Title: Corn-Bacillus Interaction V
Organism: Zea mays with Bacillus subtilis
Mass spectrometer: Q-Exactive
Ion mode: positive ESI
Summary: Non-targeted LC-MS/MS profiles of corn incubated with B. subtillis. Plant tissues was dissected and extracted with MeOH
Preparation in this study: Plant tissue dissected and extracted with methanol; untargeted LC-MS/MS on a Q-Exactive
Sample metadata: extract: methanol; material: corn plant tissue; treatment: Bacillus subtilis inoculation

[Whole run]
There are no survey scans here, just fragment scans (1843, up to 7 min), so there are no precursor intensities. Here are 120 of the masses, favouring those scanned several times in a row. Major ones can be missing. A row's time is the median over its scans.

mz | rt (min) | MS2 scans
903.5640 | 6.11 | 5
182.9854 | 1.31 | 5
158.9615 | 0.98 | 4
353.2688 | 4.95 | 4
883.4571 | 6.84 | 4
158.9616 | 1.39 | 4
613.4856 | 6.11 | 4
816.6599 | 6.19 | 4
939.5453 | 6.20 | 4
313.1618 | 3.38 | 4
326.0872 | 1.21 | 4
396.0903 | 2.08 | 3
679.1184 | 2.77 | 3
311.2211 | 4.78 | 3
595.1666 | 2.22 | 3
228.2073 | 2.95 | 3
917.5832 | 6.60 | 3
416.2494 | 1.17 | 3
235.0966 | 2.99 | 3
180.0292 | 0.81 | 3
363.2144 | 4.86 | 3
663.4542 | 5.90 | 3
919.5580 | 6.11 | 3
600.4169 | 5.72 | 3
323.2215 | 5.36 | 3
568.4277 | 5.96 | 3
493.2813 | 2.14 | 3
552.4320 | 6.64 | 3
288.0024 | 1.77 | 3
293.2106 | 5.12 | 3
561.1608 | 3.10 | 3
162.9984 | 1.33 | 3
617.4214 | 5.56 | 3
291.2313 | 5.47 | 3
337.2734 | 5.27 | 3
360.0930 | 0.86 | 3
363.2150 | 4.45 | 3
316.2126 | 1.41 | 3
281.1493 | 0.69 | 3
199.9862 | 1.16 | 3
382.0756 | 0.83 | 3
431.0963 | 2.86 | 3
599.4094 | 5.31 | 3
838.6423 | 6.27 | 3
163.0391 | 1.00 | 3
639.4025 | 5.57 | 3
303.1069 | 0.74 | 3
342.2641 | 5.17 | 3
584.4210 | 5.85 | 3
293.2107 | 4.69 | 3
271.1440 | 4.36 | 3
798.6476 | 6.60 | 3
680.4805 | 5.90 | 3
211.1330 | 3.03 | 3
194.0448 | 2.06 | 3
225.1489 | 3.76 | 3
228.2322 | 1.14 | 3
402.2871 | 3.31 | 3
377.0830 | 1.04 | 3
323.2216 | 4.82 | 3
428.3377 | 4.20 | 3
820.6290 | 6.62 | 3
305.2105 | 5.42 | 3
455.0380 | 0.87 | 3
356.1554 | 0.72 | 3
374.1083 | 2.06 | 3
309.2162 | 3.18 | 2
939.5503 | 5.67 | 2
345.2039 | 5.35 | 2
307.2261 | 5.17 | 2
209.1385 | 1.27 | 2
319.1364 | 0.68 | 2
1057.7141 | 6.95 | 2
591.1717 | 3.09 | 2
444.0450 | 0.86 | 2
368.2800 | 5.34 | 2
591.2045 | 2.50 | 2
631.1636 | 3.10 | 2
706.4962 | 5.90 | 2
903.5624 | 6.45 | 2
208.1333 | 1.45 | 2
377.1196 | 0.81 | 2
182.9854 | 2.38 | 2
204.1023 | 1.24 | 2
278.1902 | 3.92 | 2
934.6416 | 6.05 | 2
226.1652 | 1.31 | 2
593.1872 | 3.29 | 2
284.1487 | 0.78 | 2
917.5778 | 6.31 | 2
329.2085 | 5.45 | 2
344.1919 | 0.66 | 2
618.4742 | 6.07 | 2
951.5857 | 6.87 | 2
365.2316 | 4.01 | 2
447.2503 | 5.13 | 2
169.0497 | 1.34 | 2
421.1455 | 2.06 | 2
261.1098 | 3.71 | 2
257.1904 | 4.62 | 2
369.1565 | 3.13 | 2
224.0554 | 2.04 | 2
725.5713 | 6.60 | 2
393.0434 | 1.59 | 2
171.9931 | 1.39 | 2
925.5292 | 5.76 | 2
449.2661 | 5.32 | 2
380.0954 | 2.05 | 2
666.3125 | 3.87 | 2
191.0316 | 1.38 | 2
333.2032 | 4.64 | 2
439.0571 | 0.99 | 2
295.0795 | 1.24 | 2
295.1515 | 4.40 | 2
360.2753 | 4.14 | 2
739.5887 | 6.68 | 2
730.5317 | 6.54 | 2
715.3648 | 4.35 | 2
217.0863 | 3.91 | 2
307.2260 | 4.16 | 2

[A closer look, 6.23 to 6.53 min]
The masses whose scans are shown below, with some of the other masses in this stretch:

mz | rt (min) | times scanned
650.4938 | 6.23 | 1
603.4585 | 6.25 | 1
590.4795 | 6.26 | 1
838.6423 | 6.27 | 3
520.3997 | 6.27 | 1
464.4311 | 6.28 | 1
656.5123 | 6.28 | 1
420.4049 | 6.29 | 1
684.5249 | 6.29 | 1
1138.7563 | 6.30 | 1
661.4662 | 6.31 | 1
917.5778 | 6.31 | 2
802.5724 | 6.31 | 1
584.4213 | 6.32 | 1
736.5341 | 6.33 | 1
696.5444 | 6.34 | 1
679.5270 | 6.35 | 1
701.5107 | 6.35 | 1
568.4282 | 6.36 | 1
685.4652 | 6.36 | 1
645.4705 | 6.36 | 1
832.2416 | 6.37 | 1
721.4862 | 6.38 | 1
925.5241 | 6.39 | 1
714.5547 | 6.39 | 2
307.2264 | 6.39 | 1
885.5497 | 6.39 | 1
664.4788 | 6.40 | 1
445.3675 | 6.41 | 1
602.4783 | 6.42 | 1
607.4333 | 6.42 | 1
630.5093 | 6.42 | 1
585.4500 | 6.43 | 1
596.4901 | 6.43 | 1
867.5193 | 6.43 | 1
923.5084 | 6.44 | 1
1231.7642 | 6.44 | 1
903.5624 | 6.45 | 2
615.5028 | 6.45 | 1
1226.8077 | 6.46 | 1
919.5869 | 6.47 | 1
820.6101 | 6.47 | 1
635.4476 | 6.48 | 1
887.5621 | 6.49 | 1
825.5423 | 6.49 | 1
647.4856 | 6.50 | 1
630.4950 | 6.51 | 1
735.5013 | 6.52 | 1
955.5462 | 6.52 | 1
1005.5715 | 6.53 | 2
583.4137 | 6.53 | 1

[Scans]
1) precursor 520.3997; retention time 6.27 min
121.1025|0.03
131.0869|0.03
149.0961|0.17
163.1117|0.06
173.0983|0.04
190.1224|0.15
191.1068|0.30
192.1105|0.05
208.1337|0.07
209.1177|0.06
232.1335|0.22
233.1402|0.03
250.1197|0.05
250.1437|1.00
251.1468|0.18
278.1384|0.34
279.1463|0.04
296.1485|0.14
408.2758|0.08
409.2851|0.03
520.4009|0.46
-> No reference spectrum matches. Formula candidates: C31H54NO5+, score 0.77. If C31H54NO5+: fragment formulas: 408.2758 C23H38NO5+, 296.1485 C15H22NO5+, 278.1384 C15H20NO4+, 250.1437 C14H20NO3+, 232.1335 C14H18NO2+, 209.1177 C12H17O3+, 208.1337 C12H18NO2+, 191.1068 C12H15O2+, 190.1224 C12H16NO+, 163.1117 C11H15O+, 149.0961 C10H13O+.

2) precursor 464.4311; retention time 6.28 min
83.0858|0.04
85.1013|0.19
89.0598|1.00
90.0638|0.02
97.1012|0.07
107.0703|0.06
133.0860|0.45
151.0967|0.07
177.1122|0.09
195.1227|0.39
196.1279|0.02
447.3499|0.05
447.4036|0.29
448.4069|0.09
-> [M+NH4]+ of C26H54O5; a weak lead is 2-[2-[2-(2-octadecoxyethoxy)ethoxy]ethoxy]ethanol, CCCCCCCCCCCCCCCCCCOCCOCCOCCOCCO or something close to it. Likely class: Organooxygen compounds.
Peak formulas, by exact mass:
447.4036 = C26H55O5+ loss of NH3
195.1227 = C8H19O5+
151.0967 = C6H15O4+
107.0703 = C4H11O3+
97.1012 = C7H13+
85.1013 = C6H13+

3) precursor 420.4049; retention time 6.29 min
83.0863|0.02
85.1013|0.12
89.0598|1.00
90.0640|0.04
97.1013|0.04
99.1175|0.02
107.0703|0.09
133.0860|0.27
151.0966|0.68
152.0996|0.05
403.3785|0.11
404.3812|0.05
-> [M+NH4]+ of C24H50O4; a weak lead is 2-[2-(2-octadecoxyethoxy)ethoxy]ethanol, CCCCCCCCCCCCCCCCCCOCCOCCOCCO or something close to it. Likely class: Organooxygen compounds.
Peak formulas, by exact mass:
403.3785 = C24H51O4+ loss of NH3
151.0966 = C6H15O4+
107.0703 = C4H11O3+
97.1013 = C7H13+
85.1013 = C6H13+

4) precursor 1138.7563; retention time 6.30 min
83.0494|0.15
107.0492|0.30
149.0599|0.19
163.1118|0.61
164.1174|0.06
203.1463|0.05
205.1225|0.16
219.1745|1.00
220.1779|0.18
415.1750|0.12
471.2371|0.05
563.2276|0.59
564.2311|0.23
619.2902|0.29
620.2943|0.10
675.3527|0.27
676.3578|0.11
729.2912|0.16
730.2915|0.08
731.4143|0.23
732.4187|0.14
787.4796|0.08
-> Best ion formula, uncertain: C69H104NO12+.
Peak formulas, by exact mass:
787.4796 = C48H67O9+
731.4143 = C44H59O9+
729.2912 = C41H45O12+
675.3527 = C40H51O9+
471.2371 = C27H35O7+
415.1750 = C23H27O7+
219.1745 = C15H23O+
205.1225 = C13H17O2+
163.1118 = C11H15O+
149.0599 = C9H9O2+
107.0492 = C7H7O+
83.0494 = C5H7O+
Candidates for C69H100O12 [M+NH4]+, with the chance of each:
CC(C)(C)c1cc(CCC(=O)OC(OC(=O)CCc2cc(C(C)(C)C)c(O)c(C(C)(C)C)c2)(OC(=O)CCc2cc(C(C)(C)C)c(O)c(C(C)(C)C)c2)OC(=O)CCc2cc(C(C)(C)C)c(O)c(C(C)(C)C)c2)cc(C(C)(C)C)c1O, p=0.11
CC(C)(C)c1cc(CCC(=O)OCC(COC(=O)CCc2cc(C(C)(C)C)c(O)c(C(C)(C)C)c2)(COC(=O)CCc2cc(C(C)(C)C)c(O)c(C(C)(C)C)c2)COC(=O)CCc2cc(C(C)(C)C)c(O)c(C(C)(C)C)c2)ccc1O, p=0.09
something else, p=0.80

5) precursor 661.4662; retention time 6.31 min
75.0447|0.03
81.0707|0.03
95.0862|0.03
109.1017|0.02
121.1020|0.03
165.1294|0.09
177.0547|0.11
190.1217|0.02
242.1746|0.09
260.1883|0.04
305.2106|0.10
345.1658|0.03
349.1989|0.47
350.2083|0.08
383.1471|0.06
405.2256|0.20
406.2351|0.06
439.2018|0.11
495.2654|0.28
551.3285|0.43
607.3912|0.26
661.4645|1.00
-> Best ion formula, uncertain: C37H66NaO8+.

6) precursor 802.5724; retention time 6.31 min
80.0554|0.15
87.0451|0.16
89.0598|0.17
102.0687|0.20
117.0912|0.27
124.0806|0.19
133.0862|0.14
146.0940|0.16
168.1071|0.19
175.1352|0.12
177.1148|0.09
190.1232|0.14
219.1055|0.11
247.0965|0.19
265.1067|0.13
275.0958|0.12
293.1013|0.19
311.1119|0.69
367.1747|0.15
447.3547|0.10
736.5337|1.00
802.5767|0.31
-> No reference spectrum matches. No formula scored well. By mass alone: 133.0862 C6H13O3+, 117.0912 C6H13O2+, 89.0598 C4H9O2+.

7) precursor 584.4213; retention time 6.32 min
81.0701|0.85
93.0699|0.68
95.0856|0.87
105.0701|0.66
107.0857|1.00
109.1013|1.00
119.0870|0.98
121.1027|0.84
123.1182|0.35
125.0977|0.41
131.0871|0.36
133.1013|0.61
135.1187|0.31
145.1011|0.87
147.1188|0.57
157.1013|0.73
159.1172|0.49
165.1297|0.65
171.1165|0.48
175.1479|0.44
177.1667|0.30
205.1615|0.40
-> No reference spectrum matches. No formula scored well. By mass alone: 171.1165 C13H15+, 159.1172 C12H15+, 157.1013 C12H13+, 145.1011 C11H13+, 133.1013 C10H13+, 109.1013 C8H13+, 107.0857 C8H11+, 105.0701 C8H9+, 95.0856 C7H11+, 93.0699 C7H9+, 81.0701 C6H9+.

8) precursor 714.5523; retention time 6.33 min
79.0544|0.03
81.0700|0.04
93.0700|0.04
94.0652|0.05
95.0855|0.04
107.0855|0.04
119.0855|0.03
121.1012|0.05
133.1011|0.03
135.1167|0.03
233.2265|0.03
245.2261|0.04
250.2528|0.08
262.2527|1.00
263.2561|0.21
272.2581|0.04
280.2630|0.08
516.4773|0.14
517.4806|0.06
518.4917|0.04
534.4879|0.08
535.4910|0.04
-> Tentatively the lipid HexCer 34:2;O3 (C40H75NO9, [M+H]+).
Peak formulas, by exact mass:
534.4879 = C34H64NO3+
516.4773 = C34H62NO2+
280.2630 = C18H34NO+
262.2527 = C18H32N+
250.2528 = C17H32N+
121.1012 = C9H13+
95.0855 = C7H11+
94.0652 = C6H8N+
81.0700 = C6H9+

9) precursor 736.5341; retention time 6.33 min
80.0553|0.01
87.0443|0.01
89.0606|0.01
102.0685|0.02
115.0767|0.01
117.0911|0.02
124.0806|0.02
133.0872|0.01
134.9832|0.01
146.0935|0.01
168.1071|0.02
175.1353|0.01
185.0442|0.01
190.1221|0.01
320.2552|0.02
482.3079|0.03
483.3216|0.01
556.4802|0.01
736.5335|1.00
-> Appears at about the same time as scan 8, and together they fit one molecule, C40H75NO9, as [M+H]+ there and [M+Na]+ here. Tentatively the lipid HexCer 34:2;O3 (C40H75NO9, [M+Na]+).
Peak formulas, by exact mass:
736.5335 = precursor
482.3079 = C24H45NNaO7+
320.2552 = C18H35NNaO2+
190.1221 = C12H16NO+
185.0442 = C8H9O5+
175.1353 = C12H17N+•
146.0935 = C8H13NNa+
117.0911 = C6H13O2+
87.0443 = C4H7O2+

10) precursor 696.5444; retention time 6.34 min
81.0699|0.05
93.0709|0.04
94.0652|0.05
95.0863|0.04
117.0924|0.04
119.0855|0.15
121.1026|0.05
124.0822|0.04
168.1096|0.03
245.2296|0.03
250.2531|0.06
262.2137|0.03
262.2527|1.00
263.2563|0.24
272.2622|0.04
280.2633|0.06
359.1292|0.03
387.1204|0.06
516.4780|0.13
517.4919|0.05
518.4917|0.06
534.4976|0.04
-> Comes out with scan 8, and the two masses fit one molecule, C40H75NO9, as [M+H]+ there and [M+H-H2O]+ here. Without that clue: Tentatively the lipid HexCer 34:3;O2 (C40H73NO8, [M+H]+).
Peak formulas, by exact mass:
518.4917 = C34H64NO2+
516.4780 = C34H62NO2+
280.2633 = C18H34NO+
262.2527 = C18H32N+
250.2531 = C17H32N+
119.0855 = C9H11+
95.0863 = C7H11+
94.0652 = C6H8N+
81.0699 = C6H9+

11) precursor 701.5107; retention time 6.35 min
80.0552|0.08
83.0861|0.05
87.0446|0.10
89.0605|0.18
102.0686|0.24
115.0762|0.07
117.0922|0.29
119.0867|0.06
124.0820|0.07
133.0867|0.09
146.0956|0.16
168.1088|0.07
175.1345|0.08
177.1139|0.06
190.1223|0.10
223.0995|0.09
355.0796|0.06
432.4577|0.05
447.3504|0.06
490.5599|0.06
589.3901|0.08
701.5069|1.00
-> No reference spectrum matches. No formula scored well. By mass alone: 87.0446 C4H7O2+, 83.0861 C6H11+.

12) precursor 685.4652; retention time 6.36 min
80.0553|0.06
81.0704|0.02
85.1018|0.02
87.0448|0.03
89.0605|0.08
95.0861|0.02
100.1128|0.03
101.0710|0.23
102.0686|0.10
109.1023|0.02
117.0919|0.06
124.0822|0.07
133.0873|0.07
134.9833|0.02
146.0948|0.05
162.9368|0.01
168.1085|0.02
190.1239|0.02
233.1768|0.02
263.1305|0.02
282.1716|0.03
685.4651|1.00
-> Composition C39H66NaO8+; not identified further. This ion alone may not settle the call.

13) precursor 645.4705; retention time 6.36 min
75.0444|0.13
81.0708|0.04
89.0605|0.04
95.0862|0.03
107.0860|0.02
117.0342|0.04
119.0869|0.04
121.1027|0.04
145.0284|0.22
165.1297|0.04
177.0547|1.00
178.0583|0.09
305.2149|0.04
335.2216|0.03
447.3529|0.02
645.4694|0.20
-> Best ion formula, uncertain: C39H65O7+. A better scan would help confirm this.
Peak formulas, by exact mass:
645.4694 = precursor
177.0547 = C10H9O3+
145.0284 = C9H5O2+
81.0708 = C6H9+
75.0444 = C3H7O2+

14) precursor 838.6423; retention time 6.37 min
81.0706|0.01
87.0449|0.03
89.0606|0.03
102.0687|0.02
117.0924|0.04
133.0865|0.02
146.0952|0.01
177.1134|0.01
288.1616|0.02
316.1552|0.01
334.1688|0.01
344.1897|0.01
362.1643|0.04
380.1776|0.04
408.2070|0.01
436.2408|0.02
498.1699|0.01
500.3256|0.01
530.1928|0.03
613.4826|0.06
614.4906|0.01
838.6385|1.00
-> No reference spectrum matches. No formula scored well. By mass alone: 133.0865 C6H13O3+, 81.0706 C6H9+.

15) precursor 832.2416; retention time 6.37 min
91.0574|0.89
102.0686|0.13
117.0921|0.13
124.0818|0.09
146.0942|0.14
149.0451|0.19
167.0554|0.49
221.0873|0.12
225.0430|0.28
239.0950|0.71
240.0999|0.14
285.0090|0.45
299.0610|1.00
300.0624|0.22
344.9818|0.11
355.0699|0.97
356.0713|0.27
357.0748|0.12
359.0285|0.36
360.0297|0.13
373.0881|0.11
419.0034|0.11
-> Reads as siloxane background ion.

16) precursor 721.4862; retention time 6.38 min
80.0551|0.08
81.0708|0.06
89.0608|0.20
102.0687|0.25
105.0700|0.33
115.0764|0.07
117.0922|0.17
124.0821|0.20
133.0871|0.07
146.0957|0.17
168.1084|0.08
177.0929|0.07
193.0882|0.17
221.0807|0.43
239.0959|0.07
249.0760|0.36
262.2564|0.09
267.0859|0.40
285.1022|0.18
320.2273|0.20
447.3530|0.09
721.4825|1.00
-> Best ion formula, uncertain: C39H70NaO10+. The call may need more than this one scan.

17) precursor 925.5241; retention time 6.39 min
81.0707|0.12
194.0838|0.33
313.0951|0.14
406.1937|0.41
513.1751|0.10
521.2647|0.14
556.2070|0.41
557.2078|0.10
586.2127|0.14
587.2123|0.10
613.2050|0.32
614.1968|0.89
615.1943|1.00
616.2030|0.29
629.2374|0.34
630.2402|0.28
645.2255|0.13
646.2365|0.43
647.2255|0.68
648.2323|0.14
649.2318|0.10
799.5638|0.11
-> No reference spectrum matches. No formula scored well.

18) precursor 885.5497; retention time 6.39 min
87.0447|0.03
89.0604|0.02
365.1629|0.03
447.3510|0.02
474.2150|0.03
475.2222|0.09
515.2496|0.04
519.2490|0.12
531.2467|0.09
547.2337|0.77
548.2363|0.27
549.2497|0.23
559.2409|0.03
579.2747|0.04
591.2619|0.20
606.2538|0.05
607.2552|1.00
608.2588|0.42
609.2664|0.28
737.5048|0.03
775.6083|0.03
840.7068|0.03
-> Likely formula C55H72N4O6 ([M+H]+, ion C55H73N4O6+). Likely class: Tetrapyrroles and derivatives.
Peak formulas, by exact mass:
607.2552 = C35H35N4O6+
549.2497 = C33H33N4O4+
547.2337 = C33H31N4O4+
519.2490 = C30H35N2O6+
475.2222 = C28H31N2O5+

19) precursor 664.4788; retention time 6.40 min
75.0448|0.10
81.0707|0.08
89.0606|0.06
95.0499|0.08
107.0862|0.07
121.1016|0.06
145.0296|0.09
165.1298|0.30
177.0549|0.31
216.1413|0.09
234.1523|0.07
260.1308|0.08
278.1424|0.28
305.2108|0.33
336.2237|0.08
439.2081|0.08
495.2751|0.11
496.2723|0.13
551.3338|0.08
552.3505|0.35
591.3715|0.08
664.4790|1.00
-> Best ion formula, uncertain: C38H66NO8+.

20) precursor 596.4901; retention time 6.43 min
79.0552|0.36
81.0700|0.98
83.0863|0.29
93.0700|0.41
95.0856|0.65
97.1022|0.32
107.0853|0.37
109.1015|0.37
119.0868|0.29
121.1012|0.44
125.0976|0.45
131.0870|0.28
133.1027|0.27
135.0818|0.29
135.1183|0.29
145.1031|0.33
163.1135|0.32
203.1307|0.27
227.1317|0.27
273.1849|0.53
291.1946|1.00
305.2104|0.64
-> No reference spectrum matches. No formula scored well. By mass alone: 121.1012 C9H13+, 109.1015 C8H13+, 107.0853 C8H11+, 95.0856 C7H11+, 93.0700 C7H9+, 81.0700 C6H9+.

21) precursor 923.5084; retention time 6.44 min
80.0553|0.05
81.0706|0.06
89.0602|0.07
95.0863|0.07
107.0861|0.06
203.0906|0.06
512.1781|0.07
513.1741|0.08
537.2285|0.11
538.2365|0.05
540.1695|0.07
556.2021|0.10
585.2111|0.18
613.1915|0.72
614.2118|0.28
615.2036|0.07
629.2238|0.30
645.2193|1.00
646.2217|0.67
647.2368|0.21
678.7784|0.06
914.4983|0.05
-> Comes out with scan 18, and together they fit one molecule, C55H72N4O6, as [M+H]+ there and [M+K]+ here. So this ion is probably C55H72KN4O6+.

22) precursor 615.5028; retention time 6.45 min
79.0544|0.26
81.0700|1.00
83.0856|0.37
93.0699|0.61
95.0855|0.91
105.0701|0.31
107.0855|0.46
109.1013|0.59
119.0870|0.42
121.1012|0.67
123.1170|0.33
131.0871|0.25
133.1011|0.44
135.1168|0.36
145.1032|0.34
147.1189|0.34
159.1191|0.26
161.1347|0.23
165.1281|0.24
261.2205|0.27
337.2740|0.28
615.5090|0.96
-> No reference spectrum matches. No formula scored well. By mass alone: 165.1281 C11H17O+, 135.1168 C10H15+, 133.1011 C10H13+, 123.1170 C9H15+, 121.1012 C9H13+, 109.1013 C8H13+, 107.0855 C8H11+, 105.0701 C8H9+, 95.0855 C7H11+, 93.0699 C7H9+, 83.0856 C6H11+, 81.0700 C6H9+, 79.0544 C6H7+.

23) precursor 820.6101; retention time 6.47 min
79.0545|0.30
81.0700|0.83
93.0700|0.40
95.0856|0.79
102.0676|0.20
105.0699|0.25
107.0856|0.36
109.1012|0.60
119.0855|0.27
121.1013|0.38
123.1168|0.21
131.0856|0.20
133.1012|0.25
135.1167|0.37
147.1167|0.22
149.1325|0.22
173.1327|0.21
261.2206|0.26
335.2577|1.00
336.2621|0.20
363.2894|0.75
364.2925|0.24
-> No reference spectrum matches. No formula scored well. By mass alone: 173.1327 C13H17+, 149.1325 C11H17+, 147.1167 C11H15+, 135.1167 C10H15+, 133.1012 C10H13+, 131.0856 C10H11+, 123.1168 C9H15+, 121.1013 C9H13+, 119.0855 C9H11+, 109.1012 C8H13+, 107.0856 C8H11+, 105.0699 C8H9+, 95.0856 C7H11+, 93.0700 C7H9+, 81.0700 C6H9+, 79.0545 C6H7+.

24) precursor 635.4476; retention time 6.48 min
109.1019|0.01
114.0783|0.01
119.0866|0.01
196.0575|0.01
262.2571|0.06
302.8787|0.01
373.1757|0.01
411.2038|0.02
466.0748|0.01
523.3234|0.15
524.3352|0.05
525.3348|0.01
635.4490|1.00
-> Likely formula C35H64O8 ([M+Na]+, ion C35H64NaO8+). A better scan would help confirm this.
Peak formulas, by exact mass:
635.4490 = precursor
523.3234 = C27H48NaO8+
109.1019 = C8H13+

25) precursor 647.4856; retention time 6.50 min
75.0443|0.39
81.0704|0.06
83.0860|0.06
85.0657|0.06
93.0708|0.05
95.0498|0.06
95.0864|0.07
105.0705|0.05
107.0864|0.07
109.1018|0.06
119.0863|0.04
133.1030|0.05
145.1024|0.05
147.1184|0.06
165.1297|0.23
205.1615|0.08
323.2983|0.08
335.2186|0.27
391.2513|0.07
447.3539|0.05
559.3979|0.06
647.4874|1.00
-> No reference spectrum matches. No formula scored well. By mass alone: 109.1018 C8H13+, 105.0705 C8H9+, 95.0498 C6H7O+, 83.0860 C6H11+, 81.0704 C6H9+, 75.0443 C3H7O2+.

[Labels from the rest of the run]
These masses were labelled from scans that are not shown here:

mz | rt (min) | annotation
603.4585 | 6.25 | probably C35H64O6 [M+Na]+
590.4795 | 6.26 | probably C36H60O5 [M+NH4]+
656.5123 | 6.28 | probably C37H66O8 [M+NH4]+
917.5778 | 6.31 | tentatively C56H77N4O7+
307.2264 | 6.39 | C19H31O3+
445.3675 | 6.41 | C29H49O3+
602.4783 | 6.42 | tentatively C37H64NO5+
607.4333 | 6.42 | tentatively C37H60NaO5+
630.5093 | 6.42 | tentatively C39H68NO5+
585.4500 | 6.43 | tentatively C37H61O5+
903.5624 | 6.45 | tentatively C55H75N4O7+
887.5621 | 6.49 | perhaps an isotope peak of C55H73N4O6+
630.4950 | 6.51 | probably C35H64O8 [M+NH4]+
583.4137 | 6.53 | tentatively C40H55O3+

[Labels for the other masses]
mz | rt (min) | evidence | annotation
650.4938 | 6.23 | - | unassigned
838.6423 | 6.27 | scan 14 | unassigned
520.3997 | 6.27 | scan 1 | unassigned
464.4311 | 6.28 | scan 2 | tentatively 2-[2-[2-(2-octadecoxyethoxy)ethoxy]ethoxy]ethanol or an isomer, C26H54O5 [M+NH4]+, usually a lab contaminant
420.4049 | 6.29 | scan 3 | tentatively 2-[2-(2-octadecoxyethoxy)ethoxy]ethanol or an isomer, C24H50O4 [M+NH4]+, usually a lab contaminant
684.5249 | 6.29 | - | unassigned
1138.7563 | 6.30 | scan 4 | tentatively C69H104NO12+
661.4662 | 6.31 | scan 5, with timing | probably [M+Na]+ of the molecule that gives 656.5123 (C37H66O8)
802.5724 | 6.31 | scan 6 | unassigned
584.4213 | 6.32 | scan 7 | unassigned
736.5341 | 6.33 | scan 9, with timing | probably [M+Na]+ of the molecule that gives 714.5547 (tentatively HexCer 34:2;O3)
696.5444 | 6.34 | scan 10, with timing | tentatively HexCer 34:3;O2, C40H73NO8 [M+H]+, though it may just be [M+H-H2O]+ of the molecule that gives 714.5547 (tentatively HexCer 34:2;O3)
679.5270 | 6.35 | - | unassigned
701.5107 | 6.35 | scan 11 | unassigned
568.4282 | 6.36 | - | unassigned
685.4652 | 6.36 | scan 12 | probably C39H66NaO8+
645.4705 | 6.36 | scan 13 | tentatively C39H65O7+
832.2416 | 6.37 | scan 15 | probably a siloxane background ion
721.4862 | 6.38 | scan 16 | tentatively C39H70NaO10+
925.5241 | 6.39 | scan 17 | unassigned
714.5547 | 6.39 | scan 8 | tentatively HexCer 34:2;O3, C40H75NO9 [M+H]+
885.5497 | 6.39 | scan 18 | probably C55H72N4O6 [M+H]+
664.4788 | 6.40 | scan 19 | tentatively C38H66NO8+
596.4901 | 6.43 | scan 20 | unassigned
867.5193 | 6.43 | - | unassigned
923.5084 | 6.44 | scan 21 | tentatively C55H72KN4O6+
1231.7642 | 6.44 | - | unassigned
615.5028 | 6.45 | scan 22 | unassigned
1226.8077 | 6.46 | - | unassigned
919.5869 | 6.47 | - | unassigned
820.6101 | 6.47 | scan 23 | unassigned
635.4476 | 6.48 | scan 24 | probably C35H64O8 [M+Na]+
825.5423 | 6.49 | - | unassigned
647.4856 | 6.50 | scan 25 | unassigned
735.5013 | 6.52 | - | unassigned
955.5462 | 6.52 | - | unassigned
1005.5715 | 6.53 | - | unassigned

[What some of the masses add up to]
- At 6.28 min, 2 masses probably come from one molecule, C37H66O8: 656.5123 [M+NH4]+ and 661.4662 [M+Na]+.
- At 6.39 min, 2 masses probably come from one molecule, tentatively HexCer 34:2;O3 (C40H75NO9): 714.5547 [M+H]+ and 736.5341 [M+Na]+.